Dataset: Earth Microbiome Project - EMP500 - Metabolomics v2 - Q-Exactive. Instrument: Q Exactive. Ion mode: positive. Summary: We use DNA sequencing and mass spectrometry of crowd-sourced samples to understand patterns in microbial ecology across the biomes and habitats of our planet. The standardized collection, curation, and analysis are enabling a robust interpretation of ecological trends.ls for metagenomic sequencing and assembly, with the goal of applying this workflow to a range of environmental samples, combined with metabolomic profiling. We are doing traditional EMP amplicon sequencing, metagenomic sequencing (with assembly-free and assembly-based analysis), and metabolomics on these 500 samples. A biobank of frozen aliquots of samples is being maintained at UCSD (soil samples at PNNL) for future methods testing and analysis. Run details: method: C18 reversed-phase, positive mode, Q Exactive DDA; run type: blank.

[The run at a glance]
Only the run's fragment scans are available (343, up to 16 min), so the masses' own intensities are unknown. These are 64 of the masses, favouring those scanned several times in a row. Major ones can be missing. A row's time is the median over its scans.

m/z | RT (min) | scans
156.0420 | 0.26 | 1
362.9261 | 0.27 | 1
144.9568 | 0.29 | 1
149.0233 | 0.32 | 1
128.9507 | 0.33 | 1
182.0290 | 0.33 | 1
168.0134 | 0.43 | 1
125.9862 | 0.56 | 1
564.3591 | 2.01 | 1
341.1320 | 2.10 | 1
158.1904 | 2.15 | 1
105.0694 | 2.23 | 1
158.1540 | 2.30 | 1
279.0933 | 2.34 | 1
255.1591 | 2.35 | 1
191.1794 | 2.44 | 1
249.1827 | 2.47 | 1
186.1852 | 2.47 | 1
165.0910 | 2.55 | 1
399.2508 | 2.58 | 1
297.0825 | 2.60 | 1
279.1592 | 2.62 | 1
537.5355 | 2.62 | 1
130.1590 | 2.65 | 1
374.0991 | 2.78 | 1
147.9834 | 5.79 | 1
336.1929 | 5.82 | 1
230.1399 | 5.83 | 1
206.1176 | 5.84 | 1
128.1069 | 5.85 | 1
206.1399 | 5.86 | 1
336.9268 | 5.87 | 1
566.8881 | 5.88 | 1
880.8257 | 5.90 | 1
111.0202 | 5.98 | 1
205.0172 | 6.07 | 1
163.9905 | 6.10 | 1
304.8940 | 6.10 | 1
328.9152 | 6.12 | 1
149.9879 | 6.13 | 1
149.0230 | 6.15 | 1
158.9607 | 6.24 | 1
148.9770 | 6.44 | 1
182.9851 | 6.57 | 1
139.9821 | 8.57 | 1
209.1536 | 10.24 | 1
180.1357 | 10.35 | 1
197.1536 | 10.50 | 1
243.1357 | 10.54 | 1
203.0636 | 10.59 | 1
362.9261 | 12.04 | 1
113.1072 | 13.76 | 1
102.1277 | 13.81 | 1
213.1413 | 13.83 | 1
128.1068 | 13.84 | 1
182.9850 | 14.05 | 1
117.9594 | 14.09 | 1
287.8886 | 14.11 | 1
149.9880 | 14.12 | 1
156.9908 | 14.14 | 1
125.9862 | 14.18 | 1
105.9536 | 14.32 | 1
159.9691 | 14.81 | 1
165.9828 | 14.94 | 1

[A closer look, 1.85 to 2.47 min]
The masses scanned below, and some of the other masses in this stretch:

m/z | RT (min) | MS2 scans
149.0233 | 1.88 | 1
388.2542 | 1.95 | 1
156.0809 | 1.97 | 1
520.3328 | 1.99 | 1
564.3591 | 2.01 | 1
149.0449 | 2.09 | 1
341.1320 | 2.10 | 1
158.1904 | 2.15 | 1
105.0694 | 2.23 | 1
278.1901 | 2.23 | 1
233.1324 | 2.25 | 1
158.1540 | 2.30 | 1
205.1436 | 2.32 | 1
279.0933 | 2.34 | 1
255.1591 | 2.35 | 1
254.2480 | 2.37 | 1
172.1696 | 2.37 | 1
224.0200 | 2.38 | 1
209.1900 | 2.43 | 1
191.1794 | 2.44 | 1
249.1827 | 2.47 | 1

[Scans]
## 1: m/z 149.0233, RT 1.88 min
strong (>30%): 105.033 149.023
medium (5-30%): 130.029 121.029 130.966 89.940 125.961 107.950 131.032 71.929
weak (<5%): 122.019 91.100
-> Ion formula C8H5O3+; adduct and structure open. (p = 0.94).
Peaks: 105.033 C7H5O+ (loss of CO2); 121.029 C7H5O2+ (loss of CO); 149.023 precursor

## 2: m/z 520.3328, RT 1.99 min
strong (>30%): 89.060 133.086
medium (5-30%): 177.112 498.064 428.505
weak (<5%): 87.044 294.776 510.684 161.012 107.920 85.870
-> Best structure, with high confidence: undecaethylene glycol, OCCOCCOCCOCCOCCOCCOCCOCCOCCOCCOCCO (C22H46O12, [M+NH4]+). (p = 0.94).
Peaks: 87.044 C4H7O2+; 89.060 C4H9O2+ from *CCOCCO; 133.086 C6H13O3+ from *CCOCCOCCO; 177.112 C8H17O4+ from *CCOCCOCCOCCO
Possible structures for C22H46O12 [M+NH4]+ (probability): undecaethylene glycol, OCCOCCOCCOCCOCCOCCOCCOCCOCCOCCOCCO: 94%; not listed: 6%

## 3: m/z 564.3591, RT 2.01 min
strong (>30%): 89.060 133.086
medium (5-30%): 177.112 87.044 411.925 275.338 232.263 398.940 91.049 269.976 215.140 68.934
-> Best structure, with high confidence: dodecaethylene glycol, OCCOCCOCCOCCOCCOCCOCCOCCOCCOCCOCCOCCO (C24H50O13, [M+NH4]+). (p = 0.94).
Peaks: 87.044 C4H7O2+; 89.060 C4H9O2+ from *CCOCCO; 133.086 C6H13O3+ from *CCOCCOCCO; 177.112 C8H17O4+ from *CCOCCOCCOCCO
Possible structures for C24H50O13 [M+NH4]+ (probability): dodecaethylene glycol, OCCOCCOCCOCCOCCOCCOCCOCCOCCOCCOCCOCCO: 94%; not listed: 6%

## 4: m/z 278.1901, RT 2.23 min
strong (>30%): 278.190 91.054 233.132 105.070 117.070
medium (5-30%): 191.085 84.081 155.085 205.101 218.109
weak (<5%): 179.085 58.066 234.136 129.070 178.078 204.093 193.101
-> [M+H]+ of Amitriptyline (C20H23N); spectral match. CN(C)CCC=C1c2ccccc2CCc2ccccc21.
Peaks: 58.066 C3H8N+ dimethyliminium; 84.081 C5H10N+; 91.054 C7H7+ benzyl/tropylium; 105.070 C8H9+; 117.070 C9H9+; 129.070 C10H9+; 155.085 C12H11+; 179.085 C14H11+ (loss of C6H13N); 191.085 C15H11+ (loss of C5H13N); 193.101 C15H13+ (loss of C5H11N); 205.101 C16H13+ from *C=C1c2ccccc2CCc2ccccc21; 218.109 C17H14+•; 233.132 C18H17+ (loss of C2H7N); 278.190 precursor

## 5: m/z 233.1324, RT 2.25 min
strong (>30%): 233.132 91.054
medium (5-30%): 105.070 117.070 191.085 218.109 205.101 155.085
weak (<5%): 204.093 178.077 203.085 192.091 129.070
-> Ion formula C18H17+; adduct and structure open. (p = 1.00).
Peaks: 91.054 C7H7+; 105.070 C8H9+; 117.070 C9H9+; 129.070 C10H9+; 155.085 C12H11+ (loss of C6H6); 191.085 C15H11+ (loss of C3H6); 203.085 C16H11+ (loss of C2H6); 204.093 C16H12+•; 205.101 C16H13+ (loss of C2H4); 218.109 C17H14+•; 233.132 precursor

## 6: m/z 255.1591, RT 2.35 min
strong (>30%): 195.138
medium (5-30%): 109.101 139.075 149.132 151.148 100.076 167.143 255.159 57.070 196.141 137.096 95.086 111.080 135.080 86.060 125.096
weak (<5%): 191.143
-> Ion formula C14H23O4+; adduct and structure open. (p = 0.99).
Peaks: 57.070 C4H9+; 95.086 C7H11+; 109.101 C8H13+; 111.080 C7H11O+; 125.096 C8H13O+; 135.080 C9H11O+; 137.096 C9H13O+; 139.075 C8H11O2+; 149.132 C11H17+; 151.148 C11H19+; 167.143 C11H19O+ (loss of C3H4O3); 191.143 C13H19O+ (loss of CH2O2 + H2O); 195.138 C12H19O2+ (loss of C2H4O2); 255.159 precursor

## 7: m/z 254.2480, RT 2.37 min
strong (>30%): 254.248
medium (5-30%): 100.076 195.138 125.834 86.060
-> Ion formula C16H32NO+; adduct and structure open. (p = 0.92).
Peaks: 86.060 C4H8NO+; 100.076 C5H10NO+; 254.248 precursor

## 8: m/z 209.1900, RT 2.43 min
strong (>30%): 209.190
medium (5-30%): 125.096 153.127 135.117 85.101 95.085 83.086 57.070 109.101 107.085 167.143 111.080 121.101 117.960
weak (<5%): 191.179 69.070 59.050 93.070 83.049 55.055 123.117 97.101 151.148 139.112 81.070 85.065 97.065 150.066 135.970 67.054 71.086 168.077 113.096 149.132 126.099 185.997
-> Ion formula C14H25O+; adduct and structure open. (p = 1.00).
Peaks: 55.055 C4H7+; 57.070 C4H9+; 59.050 C3H7O+; 67.054 C5H7+; 69.070 C5H9+; 71.086 C5H11+; 81.070 C6H9+; 83.049 C5H7O+; 83.086 C6H11+; 85.065 C5H9O+; 85.101 C6H13+; 93.070 C7H9+; 95.085 C7H11+; 97.065 C6H9O+; 97.101 C7H13+; 107.085 C8H11+; 109.101 C8H13+; 111.080 C7H11O+ (loss of C7H14); 113.096 C7H13O+ (loss of C7H12); 121.101 C9H13+ (loss of C5H12O); 123.117 C9H15+ (loss of C5H10O); 125.096 C8H13O+ (loss of C6H12); 135.117 C10H15+ (loss of C4H10O); 139.112 C9H15O+ (loss of C5H10); 149.132 C11H17+ (loss of C3H8O); 151.148 C11H19+ (loss of C3H6O); 153.127 C10H17O+ (loss of C4H8); 167.143 C11H19O+ (loss of C3H6); 191.179 C14H23+ (loss of H2O); 209.190 precursor

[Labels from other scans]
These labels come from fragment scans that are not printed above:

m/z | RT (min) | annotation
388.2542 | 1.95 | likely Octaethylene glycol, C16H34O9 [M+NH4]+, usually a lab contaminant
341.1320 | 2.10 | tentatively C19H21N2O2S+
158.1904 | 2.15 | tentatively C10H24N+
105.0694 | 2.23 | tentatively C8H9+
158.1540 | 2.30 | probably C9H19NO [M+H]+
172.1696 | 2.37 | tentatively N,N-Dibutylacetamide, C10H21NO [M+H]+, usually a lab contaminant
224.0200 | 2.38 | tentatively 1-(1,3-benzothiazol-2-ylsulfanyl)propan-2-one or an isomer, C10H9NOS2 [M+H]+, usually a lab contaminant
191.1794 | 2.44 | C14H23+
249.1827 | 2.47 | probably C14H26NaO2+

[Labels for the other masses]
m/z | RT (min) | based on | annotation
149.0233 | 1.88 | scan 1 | C8H5O3+
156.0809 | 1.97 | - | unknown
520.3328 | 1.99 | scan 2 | undecaethylene glycol, C22H46O12 [M+NH4]+, usually a lab contaminant
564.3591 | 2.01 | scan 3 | dodecaethylene glycol, C24H50O13 [M+NH4]+, usually a lab contaminant
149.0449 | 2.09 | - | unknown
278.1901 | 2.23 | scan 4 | putatively Amitriptyline, C20H23N [M+H]+
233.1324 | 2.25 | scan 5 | C18H17+
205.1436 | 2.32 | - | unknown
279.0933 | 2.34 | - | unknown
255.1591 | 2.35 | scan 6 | C14H23O4+
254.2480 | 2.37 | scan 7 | C16H32NO+
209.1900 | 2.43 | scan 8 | C14H25O+